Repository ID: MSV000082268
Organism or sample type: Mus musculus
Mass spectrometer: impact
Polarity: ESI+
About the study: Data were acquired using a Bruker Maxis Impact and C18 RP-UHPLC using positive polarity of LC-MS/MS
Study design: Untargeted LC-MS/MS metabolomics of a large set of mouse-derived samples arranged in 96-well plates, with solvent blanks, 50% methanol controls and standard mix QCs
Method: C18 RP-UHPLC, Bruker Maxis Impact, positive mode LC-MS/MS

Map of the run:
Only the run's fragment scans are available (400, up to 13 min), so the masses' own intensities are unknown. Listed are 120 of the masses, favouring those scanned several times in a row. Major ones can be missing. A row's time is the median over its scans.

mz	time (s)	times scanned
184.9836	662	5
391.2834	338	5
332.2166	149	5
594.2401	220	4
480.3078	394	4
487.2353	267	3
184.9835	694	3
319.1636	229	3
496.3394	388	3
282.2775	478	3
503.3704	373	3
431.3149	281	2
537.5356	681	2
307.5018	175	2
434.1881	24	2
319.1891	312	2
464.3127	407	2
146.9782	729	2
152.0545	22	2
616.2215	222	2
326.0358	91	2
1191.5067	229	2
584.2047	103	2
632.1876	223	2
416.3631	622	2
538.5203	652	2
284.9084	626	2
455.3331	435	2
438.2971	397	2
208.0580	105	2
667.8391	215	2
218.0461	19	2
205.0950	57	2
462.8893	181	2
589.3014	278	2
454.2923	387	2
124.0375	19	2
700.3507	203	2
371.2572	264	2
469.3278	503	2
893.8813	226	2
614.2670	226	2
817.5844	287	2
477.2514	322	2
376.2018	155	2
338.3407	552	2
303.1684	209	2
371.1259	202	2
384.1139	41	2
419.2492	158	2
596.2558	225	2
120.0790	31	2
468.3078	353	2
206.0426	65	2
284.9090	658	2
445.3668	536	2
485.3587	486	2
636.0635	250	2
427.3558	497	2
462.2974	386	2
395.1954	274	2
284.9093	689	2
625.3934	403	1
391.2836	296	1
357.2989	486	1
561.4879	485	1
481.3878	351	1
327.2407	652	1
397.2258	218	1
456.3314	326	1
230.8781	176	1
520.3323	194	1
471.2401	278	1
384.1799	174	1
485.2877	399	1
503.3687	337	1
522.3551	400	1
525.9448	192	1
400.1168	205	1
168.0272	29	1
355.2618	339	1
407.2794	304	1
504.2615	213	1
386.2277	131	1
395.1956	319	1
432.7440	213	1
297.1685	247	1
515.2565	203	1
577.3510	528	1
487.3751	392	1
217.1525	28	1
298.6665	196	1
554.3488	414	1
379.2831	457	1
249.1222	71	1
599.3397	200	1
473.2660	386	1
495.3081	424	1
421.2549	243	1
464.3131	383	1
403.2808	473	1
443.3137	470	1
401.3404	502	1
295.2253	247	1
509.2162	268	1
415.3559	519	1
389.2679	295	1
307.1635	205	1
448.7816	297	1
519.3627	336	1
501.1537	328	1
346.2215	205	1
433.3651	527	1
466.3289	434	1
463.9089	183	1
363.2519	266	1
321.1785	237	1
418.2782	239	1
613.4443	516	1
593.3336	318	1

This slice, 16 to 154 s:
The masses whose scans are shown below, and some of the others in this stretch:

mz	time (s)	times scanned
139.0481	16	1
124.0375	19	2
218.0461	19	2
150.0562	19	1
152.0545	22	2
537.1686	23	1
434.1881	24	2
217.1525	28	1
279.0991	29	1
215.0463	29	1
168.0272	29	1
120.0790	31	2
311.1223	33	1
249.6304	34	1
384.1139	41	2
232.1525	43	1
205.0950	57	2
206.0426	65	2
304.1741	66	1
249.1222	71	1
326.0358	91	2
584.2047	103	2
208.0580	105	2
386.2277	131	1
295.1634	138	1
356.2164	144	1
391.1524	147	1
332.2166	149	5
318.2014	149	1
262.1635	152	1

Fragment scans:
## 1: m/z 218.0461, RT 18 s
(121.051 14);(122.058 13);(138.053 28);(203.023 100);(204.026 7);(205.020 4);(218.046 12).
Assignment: C8H12NO4S+; most likely C8H11NO4S as [M+H]+. No structure assigned. Estimated probability 0.99.
Structure candidates for C8H11NO4S [M+H]+, most likely first:
- 4-amino-5-methoxy-2-methylbenzenesulfonic acid, COc1cc(S(=O)(=O)O)c(C)cc1N: 28%
- 4-methoxy-3-(methylamino)benzenesulfonic acid, CNc1cc(S(=O)(=O)O)ccc1OC: 8%
- other: 64%
Peak formulas, by exact mass:
- 121.051 C7H7NO+•
- 122.058 C7H8NO+ (loss of CH4O3S)
- 138.053 C7H8NO2+ (loss of CH4O2S)
- 203.023 C7H9NO4S+•
- 218.046 C8H12NO4S+ (precursor)

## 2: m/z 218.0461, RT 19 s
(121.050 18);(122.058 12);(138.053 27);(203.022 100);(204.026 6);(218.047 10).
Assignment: C8H12NO4S+; most likely C8H11NO4S as [M+H]+. No structure assigned. Estimated probability 0.99.
Structure candidates for C8H11NO4S [M+H]+, most likely first:
- 4-amino-5-methoxy-2-methylbenzenesulfonic acid, COc1cc(S(=O)(=O)O)c(C)cc1N: 28%
- 4-methoxy-3-(methylamino)benzenesulfonic acid, CNc1cc(S(=O)(=O)O)ccc1OC: 8%
- other: 64%
Peak formulas, by exact mass:
- 121.050 C7H7NO+•
- 138.053 C7H8NO2+ (loss of CH4O2S)
- 203.022 C7H9NO4S+•
- 218.047 C8H12NO4S+ (precursor)

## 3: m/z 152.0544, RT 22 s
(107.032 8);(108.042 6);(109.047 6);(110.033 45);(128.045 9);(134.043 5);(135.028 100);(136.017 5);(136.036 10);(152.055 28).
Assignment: Composition C4H10NO5+; not identified further. Possibly formed in the source. Estimated probability 0.98.
Peak formulas, by exact mass:
- 107.032 C3H7O4+ (loss of CH3NO)
- 134.043 C4H8NO4+ (loss of H2O)
- 135.028 C4H7O5+ (loss of NH3)
- 152.055 C4H10NO5+ (precursor)

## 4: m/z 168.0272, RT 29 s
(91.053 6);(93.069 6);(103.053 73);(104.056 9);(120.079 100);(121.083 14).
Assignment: Composition C7H6NO4+; not identified further. Much of the strong signal is not assigned to this ion.

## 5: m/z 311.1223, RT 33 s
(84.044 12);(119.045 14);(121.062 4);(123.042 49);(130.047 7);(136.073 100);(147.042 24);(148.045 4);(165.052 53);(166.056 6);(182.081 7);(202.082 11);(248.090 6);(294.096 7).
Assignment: [M+H]+ of Glutamyltyrosine (C14H18N2O6); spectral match. NC(CCC(=O)NC(Cc1ccc(O)cc1)C(=O)O)C(=O)O. Belongs to Organic acids and derivatives / Carboxylic acids and derivatives.
Peak formulas, by exact mass:
- 84.044 C4H6NO+
- 123.042 C7H7O2+ (loss of C7H12N2O4)
- 136.073 C8H10NO+ tyrosine immonium
- 147.042 C9H7O2+ (loss of C5H12N2O4)
- 165.052 C9H9O3+ (*C(Cc1ccc(O)cc1)C(=O)O)
- 182.081 C9H12NO3+ (*NC(Cc1ccc(O)cc1)C(=O)O)
- 248.090 C13H14NO4+ (loss of CH5NO2)
- 294.096 C14H16NO6+ (loss of NH3)

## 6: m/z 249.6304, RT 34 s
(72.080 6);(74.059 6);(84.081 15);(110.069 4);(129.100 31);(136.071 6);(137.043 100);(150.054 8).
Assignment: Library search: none. Formula: undetermined.

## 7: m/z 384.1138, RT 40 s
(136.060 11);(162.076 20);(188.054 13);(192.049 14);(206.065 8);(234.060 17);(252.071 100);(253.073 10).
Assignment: [M+H]+, C14H17N5O8, O=C(O)CC(Nc1ncnc2c1ncn2C1OC(CO)C(O)C1O)C(=O)O, S-N6-succinyladenosine [level 2]. Belongs to Nucleosides, nucleotides, and analogues / Purine nucleosides.
Peak formulas, by exact mass:
- 162.076 C7H8N5+
- 234.060 C9H8N5O3+ (loss of C5H10O5)
- 252.071 C9H10N5O4+ (*n1cnc2c(NC(CC(=O)O)C(=O)O)ncnc21)

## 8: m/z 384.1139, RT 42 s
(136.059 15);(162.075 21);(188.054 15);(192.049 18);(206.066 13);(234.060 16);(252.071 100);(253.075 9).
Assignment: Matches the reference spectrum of S-N6-succinyladenosine. Formula C14H17N5O8, ion [M+H]+, structure O=C(O)CC(Nc1ncnc2c1ncn2C1OC(CO)C(O)C1O)C(=O)O. Class: Nucleosides, nucleotides, and analogues > Purine nucleosides.
Peak formulas, by exact mass:
- 206.066 C8H8N5O2+ (loss of C6H10O6)
- 234.060 C9H8N5O3+ (loss of C5H10O5)

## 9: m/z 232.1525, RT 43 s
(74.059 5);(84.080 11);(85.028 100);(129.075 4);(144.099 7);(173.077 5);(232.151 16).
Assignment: Composition C11H22NO4+; not identified further. Estimated probability 1.00. Likely class: Fatty Acyls.
Peak formulas, by exact mass:
- 74.059 C3H8NO+ (loss of C8H14O3)
- 84.080 C5H10N+ (loss of C6H12O4)
- 85.028 C4H5O2+ (loss of C7H17NO2)
- 232.151 C11H22NO4+ (precursor)

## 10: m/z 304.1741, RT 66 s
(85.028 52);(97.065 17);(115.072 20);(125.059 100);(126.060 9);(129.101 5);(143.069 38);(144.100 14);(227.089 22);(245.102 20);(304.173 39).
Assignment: CAR 7:1;O2, C14H25NO6, [M+H]+; acylcarnitine by its class-specific fragments.
Peak formulas, by exact mass:
- 85.028 C4H5O2+
- 97.065 C6H9O+
- 125.059 C7H9O2+ (loss of C7H17NO4)
- 143.069 C7H11O3+ (loss of C7H15NO3)
- 144.100 C7H14NO2+ (loss of C7H12O4)
- 227.089 C11H15O5+
- 304.173 C14H26NO6+ (precursor)

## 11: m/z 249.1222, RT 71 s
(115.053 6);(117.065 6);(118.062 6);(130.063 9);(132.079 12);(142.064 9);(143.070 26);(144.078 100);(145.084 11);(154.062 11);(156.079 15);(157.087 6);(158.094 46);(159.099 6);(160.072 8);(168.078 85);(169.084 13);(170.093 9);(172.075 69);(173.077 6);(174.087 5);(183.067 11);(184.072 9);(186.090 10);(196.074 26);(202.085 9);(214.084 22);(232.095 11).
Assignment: C13H17N2O3+; most likely C13H16N2O3 as [M+H]+. No structure assigned. Estimated probability 0.82.
Structure candidates for C13H16N2O3 [M+H]+, most likely first:
- 2-amino-3-[2-(2-hydroxyethyl)-1H-indol-3-yl]propanoic acid, NC(Cc1c(CCO)[nH]c2ccccc12)C(=O)O: 26%
- NC(CC12COCC1Nc1ccccc12)C(=O)O: 6%
- NC(CC12CCOC1Nc1ccccc12)C(=O)O: 4%
- NC(CC12OCCC1Nc1ccccc12)C(=O)O: 4%
- other: 60%
Peak formulas, by exact mass:
- 115.053 C9H7+ (loss of C4H10N2O3)
- 117.065 C4H9N2O2+ (loss of C9H8O)
- 130.063 C9H8N+ (loss of C4H9NO3)
- 132.079 C9H10N+ (loss of C4H7NO3)
- 142.064 C10H8N+ (loss of C3H9NO3)
- 143.070 C7H11O3+ (loss of C6H6N2)
- 144.078 C10H10N+ (loss of C3H7NO3)
- 154.062 C8H10O3+•
- 156.079 C11H10N+ (loss of C2H7NO3)
- 158.094 C11H12N+ (loss of C2H5NO3)
- 168.078 C12H10N+
- 172.075 C11H10NO+ (loss of C2H7NO2)
- 183.067 C12H9NO+•
- 186.090 C12H12NO+ (loss of CH5NO2)
- 196.074 C13H10NO+ (loss of 2 H2O + NH3)
- 202.085 C12H12NO2+ (loss of CH5NO)
- 214.084 C13H12NO2+ (loss of H2O + NH3)
- 232.095 C13H14NO3+ (loss of NH3)

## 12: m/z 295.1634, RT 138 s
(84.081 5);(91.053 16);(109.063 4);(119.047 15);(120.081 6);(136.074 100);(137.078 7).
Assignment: H-Tyr-Leu-OH, CC(C)CC(NC(=O)C(N)Cc1ccc(O)cc1)C(=O)O or a close isomer (C15H22N2O4, [M+H]+). Estimated probability 0.95. Likely class: Carboxylic acids and derivatives.
Structure candidates for C15H22N2O4 [M+H]+, most likely first:
- H-Tyr-Leu-OH, CC(C)CC(NC(=O)C(N)Cc1ccc(O)cc1)C(=O)O: 40%
- H-Tyr-Ile-OH, CCC(C)C(NC(=O)C(N)Cc1ccc(O)cc1)C(=O)O: 9%
- other: 51%
Peak formulas, by exact mass:
- 91.053 C7H7+
- 109.063 C7H9O+ (loss of C8H14N2O3)
- 119.047 C8H7O+ (loss of C7H16N2O3)
- 136.074 C8H10NO+ (loss of C7H13NO3)

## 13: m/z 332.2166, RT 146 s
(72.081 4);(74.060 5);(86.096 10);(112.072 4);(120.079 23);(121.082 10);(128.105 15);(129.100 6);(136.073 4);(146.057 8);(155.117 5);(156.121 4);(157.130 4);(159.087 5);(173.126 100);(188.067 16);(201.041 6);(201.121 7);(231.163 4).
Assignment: C15H30N3O5+; most likely C15H29N3O5 as [M+H]+. No structure assigned. Estimated probability 0.95.
Structure candidates for C15H29N3O5 [M+H]+, most likely first:
- Thr-Val-Leu, CC(C)CC(NC(=O)C(NC(=O)C(N)C(C)O)C(C)C)C(=O)O: 13%
- Thr-Val-Ile, CCC(C)C(NC(=O)C(NC(=O)C(N)C(C)O)C(C)C)C(=O)O: 7%
- other: 80%
Peak formulas, by exact mass:
- 74.060 C3H8NO+
- 86.096 C5H12N+
- 120.079 C8H10N+
- 128.105 C7H14NO+
- 129.100 C6H13N2O+
- 173.126 C8H17N2O2+ (loss of C7H13NO3)
- 201.121 C9H17N2O3+ (loss of C6H13NO2)

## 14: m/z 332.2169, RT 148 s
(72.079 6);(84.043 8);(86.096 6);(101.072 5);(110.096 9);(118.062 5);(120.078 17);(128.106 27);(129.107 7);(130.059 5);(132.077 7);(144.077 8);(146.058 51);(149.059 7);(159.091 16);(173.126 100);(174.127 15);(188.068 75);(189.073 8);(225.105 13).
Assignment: C15H30N3O5+; most likely C15H29N3O5 as [M+H]+. No structure assigned. Estimated probability 0.97.
Structure candidates for C15H29N3O5 [M+H]+, most likely first:
- Thr-Val-Leu, CC(C)CC(NC(=O)C(NC(=O)C(N)C(C)O)C(C)C)C(=O)O: 13%
- Thr-Val-Ile, CCC(C)C(NC(=O)C(NC(=O)C(N)C(C)O)C(C)C)C(=O)O: 7%
- other: 80%
Peak formulas, by exact mass:
- 72.079 C4H10N+
- 84.043 C4H6NO+
- 86.096 C5H12N+
- 128.106 C7H14NO+
- 130.059 C4H8N3O2+
- 146.058 C9H8NO+
- 159.091 C10H11N2+
- 173.126 C8H17N2O2+ (loss of C7H13NO3)

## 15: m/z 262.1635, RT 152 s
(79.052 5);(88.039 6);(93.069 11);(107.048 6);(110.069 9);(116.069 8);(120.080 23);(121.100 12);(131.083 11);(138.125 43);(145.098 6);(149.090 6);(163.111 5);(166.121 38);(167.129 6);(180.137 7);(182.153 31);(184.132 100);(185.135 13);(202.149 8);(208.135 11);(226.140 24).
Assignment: C12H24NO5+; most likely C12H23NO5 as [M+H]+. No structure assigned. Estimated probability 0.99.
Peak formulas, by exact mass:
- 79.052 C6H7+
- 93.069 C7H9+
- 107.048 C7H7O+
- 116.069 C5H10NO2+ (loss of C7H14O3)
- 120.080 C8H10N+
- 121.100 C9H13+
- 166.121 C10H16NO+
- 180.137 C11H18NO+
- 184.132 C10H18NO2+ (loss of C2H6O3)
- 226.140 C12H20NO3+ (loss of 2 H2O)

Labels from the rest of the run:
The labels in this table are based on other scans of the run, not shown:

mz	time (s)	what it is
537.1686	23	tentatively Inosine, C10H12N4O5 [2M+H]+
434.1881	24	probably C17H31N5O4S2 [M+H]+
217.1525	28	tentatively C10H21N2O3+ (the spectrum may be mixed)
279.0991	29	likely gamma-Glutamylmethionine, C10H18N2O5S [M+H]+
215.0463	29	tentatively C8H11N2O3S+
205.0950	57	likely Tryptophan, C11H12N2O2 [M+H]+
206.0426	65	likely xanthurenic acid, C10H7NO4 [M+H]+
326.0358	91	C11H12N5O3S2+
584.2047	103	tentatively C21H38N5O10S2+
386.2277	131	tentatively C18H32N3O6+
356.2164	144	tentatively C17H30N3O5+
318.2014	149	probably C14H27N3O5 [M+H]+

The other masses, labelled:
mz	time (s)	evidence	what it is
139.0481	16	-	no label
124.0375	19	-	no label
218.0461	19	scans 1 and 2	probably C8H11NO4S [M+H]+
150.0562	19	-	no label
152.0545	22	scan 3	probably C4H10NO5+
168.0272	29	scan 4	probably C7H6NO4+ (the spectrum may be mixed)
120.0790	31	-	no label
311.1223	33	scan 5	putatively Glutamyltyrosine, C14H18N2O6 [M+H]+
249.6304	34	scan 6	no label
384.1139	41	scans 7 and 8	putatively S-N6-succinyladenosine, C14H17N5O8 [M+H]+
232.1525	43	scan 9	C11H22NO4+
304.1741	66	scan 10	CAR 7:1;O2, C14H25NO6 [M+H]+
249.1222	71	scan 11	probably C13H16N2O3 [M+H]+
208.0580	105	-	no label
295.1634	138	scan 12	H-Tyr-Leu-OH or an isomer, C15H22N2O4 [M+H]+
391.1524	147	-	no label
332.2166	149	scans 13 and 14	probably C15H29N3O5 [M+H]+
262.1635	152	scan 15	probably C12H23NO5 [M+H]+